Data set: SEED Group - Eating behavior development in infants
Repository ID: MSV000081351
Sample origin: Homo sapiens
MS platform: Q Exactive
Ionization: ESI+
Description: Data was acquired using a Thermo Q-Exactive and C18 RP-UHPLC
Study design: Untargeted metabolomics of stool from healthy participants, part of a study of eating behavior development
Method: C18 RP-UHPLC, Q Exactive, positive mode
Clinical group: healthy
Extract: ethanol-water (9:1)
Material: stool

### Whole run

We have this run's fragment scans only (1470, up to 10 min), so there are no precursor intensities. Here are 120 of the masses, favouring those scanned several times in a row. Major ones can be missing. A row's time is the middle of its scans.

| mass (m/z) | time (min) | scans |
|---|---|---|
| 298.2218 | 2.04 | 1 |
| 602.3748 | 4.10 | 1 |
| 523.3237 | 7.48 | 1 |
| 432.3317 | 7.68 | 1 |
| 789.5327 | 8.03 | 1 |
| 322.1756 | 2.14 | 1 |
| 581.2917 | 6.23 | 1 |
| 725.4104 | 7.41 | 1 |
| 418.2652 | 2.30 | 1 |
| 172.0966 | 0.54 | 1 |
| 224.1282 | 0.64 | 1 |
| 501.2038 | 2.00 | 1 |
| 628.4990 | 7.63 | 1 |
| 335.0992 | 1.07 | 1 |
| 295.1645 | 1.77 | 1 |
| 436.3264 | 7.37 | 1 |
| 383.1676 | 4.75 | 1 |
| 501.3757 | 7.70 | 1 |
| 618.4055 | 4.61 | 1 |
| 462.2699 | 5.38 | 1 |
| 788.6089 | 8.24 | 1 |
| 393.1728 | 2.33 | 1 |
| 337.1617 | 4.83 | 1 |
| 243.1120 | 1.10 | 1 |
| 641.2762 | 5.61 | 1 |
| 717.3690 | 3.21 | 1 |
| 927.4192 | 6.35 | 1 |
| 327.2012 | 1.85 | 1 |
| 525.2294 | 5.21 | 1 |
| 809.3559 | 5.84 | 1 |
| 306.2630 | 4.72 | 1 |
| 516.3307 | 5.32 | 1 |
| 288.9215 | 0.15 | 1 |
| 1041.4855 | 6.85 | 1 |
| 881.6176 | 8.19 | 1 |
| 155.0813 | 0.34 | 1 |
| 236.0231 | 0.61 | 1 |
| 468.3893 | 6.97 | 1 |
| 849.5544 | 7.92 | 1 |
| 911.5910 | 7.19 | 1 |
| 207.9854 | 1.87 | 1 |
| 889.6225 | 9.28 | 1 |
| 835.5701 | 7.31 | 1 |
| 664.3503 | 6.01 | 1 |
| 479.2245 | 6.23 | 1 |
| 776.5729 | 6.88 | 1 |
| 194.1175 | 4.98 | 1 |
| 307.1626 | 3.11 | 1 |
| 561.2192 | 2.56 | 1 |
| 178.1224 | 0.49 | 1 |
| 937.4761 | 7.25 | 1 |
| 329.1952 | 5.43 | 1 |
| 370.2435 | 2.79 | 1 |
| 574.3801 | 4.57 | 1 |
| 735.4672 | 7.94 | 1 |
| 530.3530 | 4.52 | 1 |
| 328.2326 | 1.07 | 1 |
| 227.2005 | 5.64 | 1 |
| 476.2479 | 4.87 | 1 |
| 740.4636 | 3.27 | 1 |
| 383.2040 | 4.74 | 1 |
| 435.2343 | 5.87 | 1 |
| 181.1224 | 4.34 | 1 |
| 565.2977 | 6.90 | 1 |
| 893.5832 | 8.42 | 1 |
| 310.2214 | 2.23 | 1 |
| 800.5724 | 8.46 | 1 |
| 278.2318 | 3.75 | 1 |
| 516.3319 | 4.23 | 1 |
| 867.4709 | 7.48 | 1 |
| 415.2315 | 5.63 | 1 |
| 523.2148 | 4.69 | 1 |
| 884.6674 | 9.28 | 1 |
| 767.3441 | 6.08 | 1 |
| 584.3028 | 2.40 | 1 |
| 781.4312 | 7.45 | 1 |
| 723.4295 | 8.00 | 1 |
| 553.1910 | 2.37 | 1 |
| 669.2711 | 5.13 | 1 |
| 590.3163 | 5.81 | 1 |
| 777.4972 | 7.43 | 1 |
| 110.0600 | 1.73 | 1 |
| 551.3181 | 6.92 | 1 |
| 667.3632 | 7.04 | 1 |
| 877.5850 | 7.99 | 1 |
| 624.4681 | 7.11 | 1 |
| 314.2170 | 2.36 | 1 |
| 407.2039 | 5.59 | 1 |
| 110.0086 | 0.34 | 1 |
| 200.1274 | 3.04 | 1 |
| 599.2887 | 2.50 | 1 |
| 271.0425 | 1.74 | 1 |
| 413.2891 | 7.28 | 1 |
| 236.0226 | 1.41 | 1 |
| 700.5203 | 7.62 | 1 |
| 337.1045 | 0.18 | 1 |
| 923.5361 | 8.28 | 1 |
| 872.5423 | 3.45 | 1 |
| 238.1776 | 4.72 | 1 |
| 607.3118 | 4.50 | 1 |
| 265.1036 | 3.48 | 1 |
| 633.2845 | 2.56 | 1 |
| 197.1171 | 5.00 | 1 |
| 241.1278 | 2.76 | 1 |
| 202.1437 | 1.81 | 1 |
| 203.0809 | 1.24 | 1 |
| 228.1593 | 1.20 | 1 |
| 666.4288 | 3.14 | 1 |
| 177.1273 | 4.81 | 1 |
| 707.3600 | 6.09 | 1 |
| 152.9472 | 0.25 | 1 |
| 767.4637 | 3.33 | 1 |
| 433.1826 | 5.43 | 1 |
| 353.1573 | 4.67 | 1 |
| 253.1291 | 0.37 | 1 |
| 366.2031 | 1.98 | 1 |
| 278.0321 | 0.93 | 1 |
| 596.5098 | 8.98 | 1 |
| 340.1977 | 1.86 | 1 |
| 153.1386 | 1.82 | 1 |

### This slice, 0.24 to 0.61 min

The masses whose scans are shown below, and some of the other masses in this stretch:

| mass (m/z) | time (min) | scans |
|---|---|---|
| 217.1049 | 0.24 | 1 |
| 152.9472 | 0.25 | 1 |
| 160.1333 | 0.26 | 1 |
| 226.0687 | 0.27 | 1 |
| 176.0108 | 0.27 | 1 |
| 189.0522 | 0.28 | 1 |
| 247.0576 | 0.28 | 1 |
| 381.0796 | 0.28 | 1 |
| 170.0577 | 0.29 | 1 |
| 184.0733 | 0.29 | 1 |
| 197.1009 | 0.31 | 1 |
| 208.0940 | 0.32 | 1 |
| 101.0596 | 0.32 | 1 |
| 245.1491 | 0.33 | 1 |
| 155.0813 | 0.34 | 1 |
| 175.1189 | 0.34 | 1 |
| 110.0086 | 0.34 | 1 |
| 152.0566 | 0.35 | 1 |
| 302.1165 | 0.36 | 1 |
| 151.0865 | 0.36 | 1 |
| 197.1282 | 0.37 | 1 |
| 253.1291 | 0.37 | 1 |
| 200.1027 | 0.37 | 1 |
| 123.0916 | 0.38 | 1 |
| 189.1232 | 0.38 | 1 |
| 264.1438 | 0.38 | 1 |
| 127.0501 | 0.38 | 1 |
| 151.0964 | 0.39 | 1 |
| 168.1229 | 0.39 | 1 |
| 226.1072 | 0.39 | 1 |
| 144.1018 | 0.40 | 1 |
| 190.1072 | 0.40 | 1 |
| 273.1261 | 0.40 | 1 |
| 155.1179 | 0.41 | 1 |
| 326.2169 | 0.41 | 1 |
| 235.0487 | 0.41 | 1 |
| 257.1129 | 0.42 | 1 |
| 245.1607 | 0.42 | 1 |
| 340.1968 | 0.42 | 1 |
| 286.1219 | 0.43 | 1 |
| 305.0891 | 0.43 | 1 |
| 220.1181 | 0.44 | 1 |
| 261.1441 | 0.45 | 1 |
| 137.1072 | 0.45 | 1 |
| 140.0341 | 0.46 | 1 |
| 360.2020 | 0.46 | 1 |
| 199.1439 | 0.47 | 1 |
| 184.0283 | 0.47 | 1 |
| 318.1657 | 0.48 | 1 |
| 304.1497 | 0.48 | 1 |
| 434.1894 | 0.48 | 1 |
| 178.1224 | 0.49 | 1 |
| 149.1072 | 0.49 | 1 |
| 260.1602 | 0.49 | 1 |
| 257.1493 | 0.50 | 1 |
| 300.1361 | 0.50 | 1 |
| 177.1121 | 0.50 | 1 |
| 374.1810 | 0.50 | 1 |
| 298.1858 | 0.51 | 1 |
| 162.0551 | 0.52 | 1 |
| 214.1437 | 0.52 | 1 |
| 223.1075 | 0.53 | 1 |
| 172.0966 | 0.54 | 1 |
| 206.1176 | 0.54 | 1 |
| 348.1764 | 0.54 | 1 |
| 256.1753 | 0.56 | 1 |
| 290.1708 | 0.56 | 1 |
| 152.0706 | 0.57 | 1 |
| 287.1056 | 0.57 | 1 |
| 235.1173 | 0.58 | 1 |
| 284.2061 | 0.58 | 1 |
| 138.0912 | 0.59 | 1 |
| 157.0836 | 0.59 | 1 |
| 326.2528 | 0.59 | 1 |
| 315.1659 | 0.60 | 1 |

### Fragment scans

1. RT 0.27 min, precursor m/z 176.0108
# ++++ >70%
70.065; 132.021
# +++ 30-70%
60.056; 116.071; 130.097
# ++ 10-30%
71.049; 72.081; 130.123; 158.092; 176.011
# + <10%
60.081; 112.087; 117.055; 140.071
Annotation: Precursor loses CO2 to 132.021. Fragments with one fitting formula: 71.049 C4H7O+.

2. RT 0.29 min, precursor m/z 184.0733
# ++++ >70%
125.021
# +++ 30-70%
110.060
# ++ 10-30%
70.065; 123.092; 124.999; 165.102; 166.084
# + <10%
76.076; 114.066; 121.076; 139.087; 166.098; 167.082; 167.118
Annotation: Ion formula probably C7H15KNO2+. Another ion of the same compound would help confirm this.

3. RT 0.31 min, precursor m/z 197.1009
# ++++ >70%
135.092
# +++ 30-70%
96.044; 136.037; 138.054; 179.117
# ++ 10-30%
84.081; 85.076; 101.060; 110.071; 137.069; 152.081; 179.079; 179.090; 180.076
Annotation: The ion is C6H14N4NaO2+. A better scan would help confirm this.

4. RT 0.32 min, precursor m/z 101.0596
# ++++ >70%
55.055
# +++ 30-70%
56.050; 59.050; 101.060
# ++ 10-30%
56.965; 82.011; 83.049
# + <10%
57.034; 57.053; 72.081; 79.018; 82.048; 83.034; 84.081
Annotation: Likely formula C5H8O2 ([M+H]+, ion C5H9O2+). (p = 0.96).
Peak formulas, by exact mass: m/z 55.055 C4H7+ loss of CH2O2 | m/z 57.034 C3H5O+ loss of C2H4O | m/z 59.050 C3H7O+ loss of C2H2O | m/z 83.049 C5H7O+ loss of H2O | m/z 101.060 C5H9O2+ (precursor)
Structure candidates for C5H8O2 [M+H]+, most likely first: 5-valerolactone, O=C1CCCCO1 (0.24) | 4-pentenoic acid, C=CCCC(=O)O (0.05) | Gamma-Valerolactone, CC1CCC(=O)O1 (0.05) | Glutaraldehyde, O=CCCCC=O (0.03) | other (0.63)

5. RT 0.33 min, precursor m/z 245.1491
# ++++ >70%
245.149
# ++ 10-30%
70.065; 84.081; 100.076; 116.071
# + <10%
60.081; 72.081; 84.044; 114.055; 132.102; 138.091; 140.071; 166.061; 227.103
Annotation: The ion is C11H21N2O4+. (p = 0.99).
Peak formulas, by exact mass: m/z 60.081 C3H10N+ | m/z 70.065 C4H8N+ | m/z 72.081 C4H10N+ | m/z 84.044 C4H6NO+ | m/z 84.081 C5H10N+ | m/z 100.076 C5H10NO+ | m/z 114.055 C5H8NO2+ | m/z 116.071 C5H10NO2+ | m/z 132.102 C6H14NO2+ | m/z 138.091 C8H12NO+ | m/z 140.071 C7H10NO2+ | m/z 245.149 C11H21N2O4+ (precursor)

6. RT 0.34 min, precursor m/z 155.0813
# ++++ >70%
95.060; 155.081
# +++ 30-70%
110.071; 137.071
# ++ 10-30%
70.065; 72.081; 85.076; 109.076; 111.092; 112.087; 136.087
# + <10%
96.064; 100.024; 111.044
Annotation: Likely formula C7H10N2O2 ([M+H]+, ion C7H11N2O2+). A better scan would help confirm this. (p = 0.76).
Peak formulas, by exact mass: m/z 70.065 C4H8N+ loss of C3H3NO2 | m/z 72.081 C4H10N+ loss of C3HNO2 | m/z 85.076 C4H9N2+ loss of C3H2O2 | m/z 95.060 C5H7N2+ loss of C2H4O2 | m/z 109.076 C6H9N2+ loss of CH2O2 | m/z 111.044 C6H7O2+ loss of CH4N2 | m/z 111.092 C6H11N2+ loss of CO2 | m/z 137.071 C7H9N2O+ loss of H2O | m/z 155.081 C7H11N2O2+ (precursor)

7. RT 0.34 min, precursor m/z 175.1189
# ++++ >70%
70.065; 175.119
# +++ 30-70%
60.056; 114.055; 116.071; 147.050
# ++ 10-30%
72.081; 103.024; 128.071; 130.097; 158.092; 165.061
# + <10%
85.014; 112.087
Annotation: Likely formula C6H14N4O2 ([M+H]+, ion C6H15N4O2+). (p = 0.97).
Peak formulas, by exact mass: m/z 70.065 C4H8N+ | m/z 72.081 C4H10N+ | m/z 112.087 C5H10N3+ loss of CH5NO2 | m/z 114.055 C5H8NO2+ loss of CH7N3 | m/z 116.071 C5H10NO2+ loss of CH5N3 | m/z 130.097 C5H12N3O+ loss of CH3NO | m/z 158.092 C6H12N3O2+ loss of NH3 | m/z 175.119 C6H15N4O2+ (precursor)
Structure candidates for C6H14N4O2 [M+H]+, most likely first: Arginine, NC(N)=NCCCC(N)C(=O)O (0.17) | other (0.83)

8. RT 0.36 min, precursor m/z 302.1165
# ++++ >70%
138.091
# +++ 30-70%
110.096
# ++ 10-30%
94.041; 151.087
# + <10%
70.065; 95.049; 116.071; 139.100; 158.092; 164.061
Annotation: Fragments with one fitting formula: 151.087 C8H11N2O+, 138.091 C8H12NO+, 110.096 C7H12N+, 95.049 C6H7O+, 70.065 C4H8N+. Ranked ion formulas (unconfirmed): C12H20N3O4S+ 0.49; C20H16NO2+ 0.46.

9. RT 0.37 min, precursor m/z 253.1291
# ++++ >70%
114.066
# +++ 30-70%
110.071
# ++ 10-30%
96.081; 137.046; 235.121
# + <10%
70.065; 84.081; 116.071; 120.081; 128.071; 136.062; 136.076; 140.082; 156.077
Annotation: [M+H]+ of C11H16N4O3; a weak lead is Histidylproline, NC(Cc1c[nH]cn1)C(=O)N1CCCC1C(=O)O or something close to it. (p = 0.58). Likely class: Carboxylic acids and derivatives.
Peak formulas, by exact mass: m/z 70.065 C4H8N+ | m/z 84.081 C5H10N+ | m/z 96.081 C6H10N+ | m/z 110.071 C5H8N3+ | m/z 114.066 C4H8N3O+ | m/z 120.081 C8H10N+ | m/z 128.071 C6H10NO2+ | m/z 136.076 C8H10NO+ | m/z 137.046 C5H5N4O+ | m/z 140.082 C6H10N3O+ | m/z 156.077 C6H10N3O2+ loss of C5H7NO
Structure candidates for C11H16N4O3 [M+H]+, most likely first: Histidylproline, NC(Cc1c[nH]cn1)C(=O)N1CCCC1C(=O)O (0.37) | Pro-His, O=C(O)C(Cc1cnc[nH]1)NC(=O)C1CCCN1 (0.09) | other (0.54)

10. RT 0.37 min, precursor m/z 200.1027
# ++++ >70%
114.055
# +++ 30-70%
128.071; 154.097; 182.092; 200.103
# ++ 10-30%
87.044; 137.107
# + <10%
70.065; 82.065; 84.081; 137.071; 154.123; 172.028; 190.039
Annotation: Likely formula C8H13N3O3 ([M+H]+, ion C8H14N3O3+). (p = 0.75).
Peak formulas, by exact mass: m/z 70.065 C4H8N+ | m/z 82.065 C5H8N+ | m/z 84.081 C5H10N+ | m/z 87.044 C4H7O2+ | m/z 114.055 C5H8NO2+ loss of C3H6N2O | m/z 128.071 C6H10NO2+ loss of C2H4N2O | m/z 137.071 C7H9N2O+ loss of CH5NO2 | m/z 154.097 C7H12N3O+ loss of CH2O2 | m/z 182.092 C8H12N3O2+ loss of H2O | m/z 200.103 C8H14N3O3+ (precursor)

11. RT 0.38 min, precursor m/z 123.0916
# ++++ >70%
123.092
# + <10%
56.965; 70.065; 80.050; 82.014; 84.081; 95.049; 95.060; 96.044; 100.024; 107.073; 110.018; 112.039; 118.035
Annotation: Likely formula C7H10N2 ([M+H]+, ion C7H11N2+).

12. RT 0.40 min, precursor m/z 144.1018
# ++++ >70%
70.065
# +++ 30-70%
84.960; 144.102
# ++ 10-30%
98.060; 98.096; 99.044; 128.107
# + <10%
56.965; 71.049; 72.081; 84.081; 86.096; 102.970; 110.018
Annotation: The ion is C7H14NO2+. (p = 0.99).
Peak formulas, by exact mass: m/z 70.065 C4H8N+ loss of C3H6O2 | m/z 71.049 C4H7O+ loss of C3H7NO | m/z 72.081 C4H10N+ loss of C3H4O2 | m/z 84.081 C5H10N+ loss of C2H4O2 | m/z 86.096 C5H12N+ loss of C2H2O2 | m/z 98.060 C5H8NO+ loss of C2H6O | m/z 98.096 C6H12N+ loss of CH2O2 | m/z 99.044 C5H7O2+ loss of C2H7N | m/z 144.102 C7H14NO2+ (precursor)

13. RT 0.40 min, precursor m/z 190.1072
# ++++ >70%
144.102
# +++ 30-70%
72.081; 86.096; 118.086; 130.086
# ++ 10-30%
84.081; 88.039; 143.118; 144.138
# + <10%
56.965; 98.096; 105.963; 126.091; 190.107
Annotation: The ion is C8H16NO4+. (p = 1.00). Likely class: Carboxylic acids and derivatives.
Peak formulas, by exact mass: m/z 72.081 C4H10N+ | m/z 84.081 C5H10N+ | m/z 86.096 C5H12N+ | m/z 88.039 C3H6NO2+ | m/z 98.096 C6H12N+ loss of C2H4O4 | m/z 118.086 C5H12NO2+ loss of C3H4O2 | m/z 126.091 C7H12NO+ loss of CH2O2 + H2O | m/z 130.086 C6H12NO2+ loss of C2H4O2 | m/z 144.102 C7H14NO2+ loss of CH2O2 | m/z 190.107 C8H16NO4+ (precursor)

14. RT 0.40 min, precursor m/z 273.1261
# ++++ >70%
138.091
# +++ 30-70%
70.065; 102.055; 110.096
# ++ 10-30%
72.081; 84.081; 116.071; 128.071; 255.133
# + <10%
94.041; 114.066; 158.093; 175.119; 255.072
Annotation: Ion formula probably C12H21N2O3S+. (p = 0.61).
Peak formulas, by exact mass: m/z 70.065 C4H8N+ | m/z 72.081 C4H10N+ | m/z 84.081 C5H10N+ | m/z 102.055 C4H8NO2+ | m/z 110.096 C7H12N+ | m/z 116.071 C5H10NO2+ | m/z 128.071 C6H10NO2+ | m/z 138.091 C8H12NO+

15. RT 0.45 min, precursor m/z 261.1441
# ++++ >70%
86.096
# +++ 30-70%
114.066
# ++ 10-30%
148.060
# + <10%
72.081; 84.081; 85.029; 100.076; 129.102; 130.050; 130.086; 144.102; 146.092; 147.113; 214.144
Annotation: Likely formula C11H20N2O5 ([M+H]+, ion C11H21N2O5+). (p = 0.94). Likely class: Carboxylic acids and derivatives.
Peak formulas, by exact mass: m/z 72.081 C4H10N+ | m/z 84.081 C5H10N+ | m/z 85.029 C4H5O2+ | m/z 86.096 C5H12N+ | m/z 100.076 C5H10NO+ | m/z 129.102 C6H13N2O+ | m/z 130.050 C5H8NO3+ | m/z 130.086 C6H12NO2+ | m/z 144.102 C7H14NO2+ | m/z 147.113 C6H15N2O2+ | m/z 148.060 C5H10NO4+
Structure candidates for C11H20N2O5 [M+H]+, most likely first: Isoleucylglutamate, CCC(C)C(N)C(=O)NC(CCC(=O)O)C(=O)O (0.16) | Leu-Glu, CC(C)CC(N)C(=O)NC(CCC(=O)O)C(=O)O (0.08) | other (0.76)

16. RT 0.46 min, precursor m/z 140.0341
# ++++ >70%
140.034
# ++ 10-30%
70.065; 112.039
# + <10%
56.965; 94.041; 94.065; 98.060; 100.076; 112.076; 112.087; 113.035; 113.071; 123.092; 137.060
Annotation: The ion is C6H6NO3+.

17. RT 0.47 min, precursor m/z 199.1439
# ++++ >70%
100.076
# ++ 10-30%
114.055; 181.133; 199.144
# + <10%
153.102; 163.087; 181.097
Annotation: The ion is C10H19N2O2+. (p = 0.99).
Peak formulas, by exact mass: m/z 100.076 C5H10NO+ loss of C5H9NO | m/z 114.055 C5H8NO2+ loss of C5H11N | m/z 181.133 C10H17N2O+ loss of H2O | m/z 199.144 C10H19N2O2+ (precursor)

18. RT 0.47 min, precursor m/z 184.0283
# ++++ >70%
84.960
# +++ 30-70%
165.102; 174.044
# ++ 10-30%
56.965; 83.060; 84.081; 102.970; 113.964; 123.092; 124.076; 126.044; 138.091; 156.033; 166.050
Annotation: Reads as inorganic or metal-containing ion. A better scan would help confirm this. (p = 0.78)

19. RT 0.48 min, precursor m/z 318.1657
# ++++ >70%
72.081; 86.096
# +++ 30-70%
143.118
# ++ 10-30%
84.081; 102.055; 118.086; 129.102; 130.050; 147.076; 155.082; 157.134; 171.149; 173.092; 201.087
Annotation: Likely formula C13H23N3O6 ([M+H]+, ion C13H24N3O6+). (p = 0.95).
Peak formulas, by exact mass: m/z 72.081 C4H10N+ | m/z 84.081 C5H10N+ | m/z 86.096 C5H12N+ | m/z 102.055 C4H8NO2+ | m/z 118.086 C5H12NO2+ | m/z 129.102 C6H13N2O+ | m/z 130.050 C5H8NO3+ | m/z 143.118 C7H15N2O+ | m/z 147.076 C5H11N2O3+ | m/z 155.082 C7H11N2O2+ | m/z 157.134 C8H17N2O+ | m/z 171.149 C9H19N2O+ | m/z 173.092 C7H13N2O3+ | m/z 201.087 C8H13N2O4+
Structure candidates for C13H23N3O6 [M+H]+, most likely first: Ala-Val-Glu, CC(N)C(=O)NC(C(=O)NC(CCC(=O)O)C(=O)O)C(C)C (0.09) | Val-Ala-Glu, CC(NC(=O)C(N)C(C)C)C(=O)NC(CCC(=O)O)C(=O)O (0.07) | Gly-Ile-Glu, CCC(C)C(NC(=O)CN)C(=O)NC(CCC(=O)O)C(=O)O (0.03) | other (0.81)

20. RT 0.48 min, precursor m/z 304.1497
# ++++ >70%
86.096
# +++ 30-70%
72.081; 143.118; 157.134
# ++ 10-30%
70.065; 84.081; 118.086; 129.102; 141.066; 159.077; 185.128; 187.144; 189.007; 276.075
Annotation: Likely formula C12H21N3O6 ([M+H]+, ion C12H22N3O6+). (p = 0.96).
Peak formulas, by exact mass: m/z 70.065 C4H8N+ | m/z 72.081 C4H10N+ | m/z 84.081 C5H10N+ | m/z 86.096 C5H12N+ | m/z 118.086 C5H12NO2+ | m/z 129.102 C6H13N2O+ | m/z 141.066 C6H9N2O2+ | m/z 143.118 C7H15N2O+ | m/z 157.134 C8H17N2O+ | m/z 159.077 C6H11N2O3+ | m/z 185.128 C9H17N2O2+ | m/z 187.144 C9H19N2O2+

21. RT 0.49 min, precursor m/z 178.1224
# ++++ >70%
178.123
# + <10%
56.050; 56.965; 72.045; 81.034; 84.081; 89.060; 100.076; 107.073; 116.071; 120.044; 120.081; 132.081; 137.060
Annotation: Likely formula C11H15NO ([M+H]+, ion C11H16NO+). (p = 0.82).
Peak formulas, by exact mass: m/z 56.050 C3H6N+ | m/z 72.045 C3H6NO+ | m/z 81.034 C5H5O+ loss of C6H11N | m/z 84.081 C5H10N+ loss of C6H6O | m/z 100.076 C5H10NO+ loss of C6H6 | m/z 107.073 C7H9N+• | m/z 120.044 C7H6NO+ loss of C4H10 | m/z 120.081 C8H10N+ loss of C3H6O | m/z 132.081 C9H10N+ loss of C2H6O | m/z 178.123 C11H16NO+ (precursor)

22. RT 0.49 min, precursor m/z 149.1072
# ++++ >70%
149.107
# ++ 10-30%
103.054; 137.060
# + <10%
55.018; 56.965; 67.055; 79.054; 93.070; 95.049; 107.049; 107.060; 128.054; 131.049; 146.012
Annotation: Likely formula C9H12N2 ([M+H]+, ion C9H13N2+).

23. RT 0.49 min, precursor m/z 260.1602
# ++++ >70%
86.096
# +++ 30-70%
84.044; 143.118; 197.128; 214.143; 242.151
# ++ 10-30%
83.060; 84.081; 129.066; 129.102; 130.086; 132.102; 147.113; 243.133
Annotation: Likely formula C11H21N3O4 ([M+H]+, ion C11H22N3O4+). (p = 0.94). Likely class: Carboxylic acids and derivatives.
Peak formulas, by exact mass: m/z 83.060 C4H7N2+ | m/z 84.044 C4H6NO+ | m/z 84.081 C5H10N+ | m/z 86.096 C5H12N+ | m/z 129.066 C5H9N2O2+ | m/z 129.102 C6H13N2O+ | m/z 130.086 C6H12NO2+ | m/z 132.102 C6H14NO2+ | m/z 143.118 C7H15N2O+ | m/z 147.113 C6H15N2O2+ | m/z 197.128 C10H17N2O2+ loss of CH5NO2 | m/z 242.151 C11H20N3O3+ loss of H2O | m/z 243.133 C11H19N2O4+ loss of NH3
Structure candidates for C11H21N3O4 [M+H]+, most likely first: Gln-Ile, CCC(C)C(NC(=O)C(N)CCC(N)=O)C(=O)O (0.07) | Gln-Leu, CC(C)CC(NC(=O)C(N)CCC(N)=O)C(=O)O (0.06) | other (0.87)

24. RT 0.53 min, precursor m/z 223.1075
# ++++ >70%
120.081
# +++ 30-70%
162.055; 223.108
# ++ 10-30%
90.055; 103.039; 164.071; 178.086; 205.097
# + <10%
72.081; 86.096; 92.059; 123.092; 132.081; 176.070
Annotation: Likely formula C11H14N2O3 ([M+H]+, ion C11H15N2O3+). (p = 0.85).
Peak formulas, by exact mass: m/z 72.081 C4H10N+ | m/z 86.096 C5H12N+ | m/z 90.055 C3H8NO2+ | m/z 103.039 C4H7O3+ | m/z 120.081 C8H10N+ | m/z 123.092 C7H11N2+ | m/z 132.081 C9H10N+ loss of C2H5NO3 | m/z 162.055 C9H8NO2+ loss of C2H7NO | m/z 164.071 C9H10NO2+ loss of C2H5NO | m/z 176.070 C10H10NO2+ loss of CH5NO | m/z 178.086 C10H12NO2+ loss of CH3NO | m/z 205.097 C11H13N2O2+ loss of H2O | m/z 223.108 C11H15N2O3+ (precursor)
Structure candidates for C11H14N2O3 [M+H]+, most likely first: Glycyl-phenylalanine, NCC(=O)NC(Cc1ccccc1)C(=O)O (0.27) | other (0.73)

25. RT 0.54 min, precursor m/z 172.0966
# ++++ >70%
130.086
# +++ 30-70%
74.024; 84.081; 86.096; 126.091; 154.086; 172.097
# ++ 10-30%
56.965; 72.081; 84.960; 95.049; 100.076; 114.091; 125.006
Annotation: Likely formula C8H13NO3 ([M+H]+, ion C8H14NO3+). (p = 0.84).
Peak formulas, by exact mass: m/z 72.081 C4H10N+ | m/z 74.024 C2H4NO2+ loss of C6H10O | m/z 84.081 C5H10N+ loss of C3H4O3 | m/z 86.096 C5H12N+ loss of C3H2O3 | m/z 95.049 C6H7O+ loss of C2H7NO2 | m/z 100.076 C5H10NO+ loss of C3H4O2 | m/z 114.091 C6H12NO+ loss of C2H2O2 | m/z 126.091 C7H12NO+ loss of CH2O2 | m/z 130.086 C6H12NO2+ loss of C2H2O | m/z 154.086 C8H12NO2+ loss of H2O | m/z 172.097 C8H14NO3+ (precursor)

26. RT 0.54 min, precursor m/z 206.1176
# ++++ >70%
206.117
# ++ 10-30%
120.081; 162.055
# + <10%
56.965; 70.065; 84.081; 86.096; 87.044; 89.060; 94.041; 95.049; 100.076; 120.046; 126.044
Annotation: Ion formula probably C12H16NO2+. (p = 0.86).
Peak formulas, by exact mass: m/z 70.065 C4H8N+ | m/z 84.081 C5H10N+ | m/z 86.096 C5H12N+ | m/z 87.044 C4H7O2+ | m/z 94.041 C6H6O+• | m/z 95.049 C6H7O+ | m/z 100.076 C5H10NO+ | m/z 120.081 C8H10N+ loss of C4H6O2 | m/z 162.055 C9H8NO2+ loss of C3H8 | m/z 206.117 C12H16NO2+ (precursor)

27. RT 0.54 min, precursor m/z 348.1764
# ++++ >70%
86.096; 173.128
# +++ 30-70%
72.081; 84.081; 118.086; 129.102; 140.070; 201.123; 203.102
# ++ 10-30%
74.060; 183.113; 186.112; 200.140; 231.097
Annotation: Likely formula C14H25N3O7 ([M+H]+, ion C14H26N3O7+). (p = 0.94).
Peak formulas, by exact mass: m/z 72.081 C4H10N+ | m/z 74.060 C3H8NO+ | m/z 84.081 C5H10N+ | m/z 86.096 C5H12N+ | m/z 118.086 C5H12NO2+ | m/z 129.102 C6H13N2O+ | m/z 140.070 C7H10NO2+ | m/z 173.128 C8H17N2O2+ | m/z 183.113 C9H15N2O2+ | m/z 186.112 C9H16NO3+ | m/z 200.140 C9H18N3O2+ | m/z 201.123 C9H17N2O3+ | m/z 203.102 C8H15N2O4+ | m/z 231.097 C9H15N2O5+

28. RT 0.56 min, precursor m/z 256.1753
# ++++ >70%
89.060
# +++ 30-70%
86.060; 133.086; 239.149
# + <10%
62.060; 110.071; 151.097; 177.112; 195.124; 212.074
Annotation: The ion is C10H26NO6+. (p = 1.00). Likely class: Organooxygen compounds.
Peak formulas, by exact mass: m/z 89.060 C4H9O2+ | m/z 151.097 C6H15O4+ | m/z 177.112 C8H17O4+ | m/z 195.124 C8H19O5+ loss of C2H7NO | m/z 239.149 C10H23O6+ loss of NH3

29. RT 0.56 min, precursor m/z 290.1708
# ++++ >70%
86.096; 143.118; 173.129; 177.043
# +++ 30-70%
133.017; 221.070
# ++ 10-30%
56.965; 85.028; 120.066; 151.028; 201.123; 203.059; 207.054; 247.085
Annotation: Likely formula C12H23N3O5 ([M+H]+, ion C12H24N3O5+). (p = 0.99).
Peak formulas, by exact mass: m/z 85.028 C4H5O2+ | m/z 86.096 C5H12N+ | m/z 120.066 C4H10NO3+ | m/z 143.118 C7H15N2O+ | m/z 173.129 C8H17N2O2+ | m/z 201.123 C9H17N2O3+ loss of C3H7NO2

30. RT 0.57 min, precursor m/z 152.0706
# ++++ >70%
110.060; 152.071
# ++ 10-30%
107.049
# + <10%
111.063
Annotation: The ion is C8H10NO2+. (p = 1.00).
Peak formulas, by exact mass: m/z 107.049 C7H7O+ loss of CH3NO | m/z 110.060 C6H8NO+ loss of C2H2O | m/z 152.071 C8H10NO2+ (precursor)

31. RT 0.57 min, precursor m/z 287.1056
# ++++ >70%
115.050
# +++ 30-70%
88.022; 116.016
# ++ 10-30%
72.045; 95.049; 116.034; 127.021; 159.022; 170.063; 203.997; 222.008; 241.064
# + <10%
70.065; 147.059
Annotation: Ion formula probably C12H19N2O4S+. (p = 0.65).
Peak formulas, by exact mass: m/z 70.065 C4H8N+ | m/z 72.045 C3H6NO+ | m/z 88.022 C3H6NS+ | m/z 95.049 C6H7O+ | m/z 115.050 C4H7N2O2+ | m/z 116.016 C4H6NOS+ | m/z 116.034 C4H6NO3+ | m/z 127.021 C6H7OS+ | m/z 147.059 C5H11N2OS+ | m/z 159.022 C5H7N2O2S+ | m/z 170.063 C8H12NOS+ | m/z 241.064 C10H13N2O3S+ loss of C2H6O

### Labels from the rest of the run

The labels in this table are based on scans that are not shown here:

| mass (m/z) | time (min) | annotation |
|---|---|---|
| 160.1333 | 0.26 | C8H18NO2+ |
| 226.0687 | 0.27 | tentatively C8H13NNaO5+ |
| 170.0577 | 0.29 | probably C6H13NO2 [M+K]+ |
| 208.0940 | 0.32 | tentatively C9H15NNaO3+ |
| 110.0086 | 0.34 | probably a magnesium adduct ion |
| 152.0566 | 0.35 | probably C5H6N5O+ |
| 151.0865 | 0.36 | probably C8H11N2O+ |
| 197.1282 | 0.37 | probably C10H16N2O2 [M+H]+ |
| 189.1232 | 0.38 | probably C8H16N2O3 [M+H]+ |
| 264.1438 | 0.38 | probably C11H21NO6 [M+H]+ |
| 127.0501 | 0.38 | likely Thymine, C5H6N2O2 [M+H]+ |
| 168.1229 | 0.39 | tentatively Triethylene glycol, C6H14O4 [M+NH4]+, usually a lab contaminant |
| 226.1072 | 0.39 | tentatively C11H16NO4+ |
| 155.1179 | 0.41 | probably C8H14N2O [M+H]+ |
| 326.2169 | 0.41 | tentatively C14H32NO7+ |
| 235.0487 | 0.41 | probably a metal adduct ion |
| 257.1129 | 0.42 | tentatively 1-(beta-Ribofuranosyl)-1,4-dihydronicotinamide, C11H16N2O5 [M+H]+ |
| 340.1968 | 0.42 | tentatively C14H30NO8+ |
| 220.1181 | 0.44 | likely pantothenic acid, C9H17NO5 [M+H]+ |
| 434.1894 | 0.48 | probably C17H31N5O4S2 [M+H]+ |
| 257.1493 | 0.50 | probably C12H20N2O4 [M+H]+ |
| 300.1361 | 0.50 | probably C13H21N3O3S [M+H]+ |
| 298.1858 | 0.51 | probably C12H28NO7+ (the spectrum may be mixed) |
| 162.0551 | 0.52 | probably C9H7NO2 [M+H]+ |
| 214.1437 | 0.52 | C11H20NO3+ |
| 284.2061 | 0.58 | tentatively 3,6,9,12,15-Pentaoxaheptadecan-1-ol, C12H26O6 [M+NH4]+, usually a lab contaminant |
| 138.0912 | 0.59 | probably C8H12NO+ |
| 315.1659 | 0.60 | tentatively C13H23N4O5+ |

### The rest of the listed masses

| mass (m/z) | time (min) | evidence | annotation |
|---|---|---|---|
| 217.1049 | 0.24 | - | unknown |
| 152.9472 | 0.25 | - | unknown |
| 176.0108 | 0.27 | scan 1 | unknown |
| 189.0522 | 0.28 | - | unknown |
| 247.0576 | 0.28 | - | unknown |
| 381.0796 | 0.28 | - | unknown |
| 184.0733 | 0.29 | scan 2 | tentatively C7H15KNO2+ |
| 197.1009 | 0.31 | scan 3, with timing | probably [M+Na]+ of the molecule that gives 175.1189 (C6H14N4O2) |
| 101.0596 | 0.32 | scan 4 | probably C5H8O2 [M+H]+ |
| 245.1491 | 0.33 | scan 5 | C11H21N2O4+ |
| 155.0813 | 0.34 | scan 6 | probably C7H10N2O2 [M+H]+ |
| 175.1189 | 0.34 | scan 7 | probably C6H14N4O2 [M+H]+ |
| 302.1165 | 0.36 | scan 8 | unknown |
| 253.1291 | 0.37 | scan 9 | tentatively Histidylproline or an isomer, C11H16N4O3 [M+H]+ |
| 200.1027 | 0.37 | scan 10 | probably C8H13N3O3 [M+H]+ |
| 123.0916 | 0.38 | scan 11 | probably C7H10N2 [M+H]+ |
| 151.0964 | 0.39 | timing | probably [M+H]+ of the molecule that gives 168.1229 (tentatively Triethylene glycol), usually a lab contaminant |
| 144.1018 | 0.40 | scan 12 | C7H14NO2+ |
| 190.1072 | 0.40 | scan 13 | C8H16NO4+ |
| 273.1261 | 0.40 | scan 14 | tentatively C12H21N2O3S+ |
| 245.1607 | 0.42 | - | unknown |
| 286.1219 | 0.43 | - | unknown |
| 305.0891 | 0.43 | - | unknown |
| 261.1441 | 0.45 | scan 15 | probably C11H20N2O5 [M+H]+ |
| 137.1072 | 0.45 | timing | probably [M+H-H2O]+ of the molecule that gives 155.1179 (C8H14N2O) |
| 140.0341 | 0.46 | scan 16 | probably C6H6NO3+ |
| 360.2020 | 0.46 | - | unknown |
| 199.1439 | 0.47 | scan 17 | C10H19N2O2+ |
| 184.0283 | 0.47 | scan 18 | probably an inorganic or metal-containing ion |
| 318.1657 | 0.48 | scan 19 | probably C13H23N3O6 [M+H]+ |
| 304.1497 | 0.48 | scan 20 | probably C12H21N3O6 [M+H]+ |
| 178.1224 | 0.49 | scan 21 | probably C11H15NO [M+H]+ |
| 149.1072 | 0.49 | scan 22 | probably C9H12N2 [M+H]+ |
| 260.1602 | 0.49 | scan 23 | probably C11H21N3O4 [M+H]+ |
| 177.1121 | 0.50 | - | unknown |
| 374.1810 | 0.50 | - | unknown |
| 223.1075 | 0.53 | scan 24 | probably C11H14N2O3 [M+H]+ |
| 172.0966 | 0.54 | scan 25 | probably C8H13NO3 [M+H]+ |
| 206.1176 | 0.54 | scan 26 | tentatively C12H16NO2+ |
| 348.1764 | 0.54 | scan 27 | probably C14H25N3O7 [M+H]+ |
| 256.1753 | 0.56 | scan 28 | C10H26NO6+ |
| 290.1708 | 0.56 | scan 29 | probably C12H23N3O5 [M+H]+ |
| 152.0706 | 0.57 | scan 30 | C8H10NO2+ |
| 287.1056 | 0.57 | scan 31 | tentatively C12H19N2O4S+ |
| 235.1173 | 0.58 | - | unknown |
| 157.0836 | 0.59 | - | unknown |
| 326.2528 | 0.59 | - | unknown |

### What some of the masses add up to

- At 0.34 min, 2 masses probably come from one molecule, C6H14N4O2: 175.1189 [M+H]+ and 197.1009 [M+Na]+.
- At 0.39 min, 2 masses probably come from one molecule, tentatively Triethylene glycol (C6H14O4), usually a lab contaminant: 168.1229 [M+NH4]+ and 151.0964 [M+H]+.
- At 0.41 min, 2 masses probably come from one molecule, C8H14N2O: 155.1179 [M+H]+ and 137.1072 [M+H-H2O]+.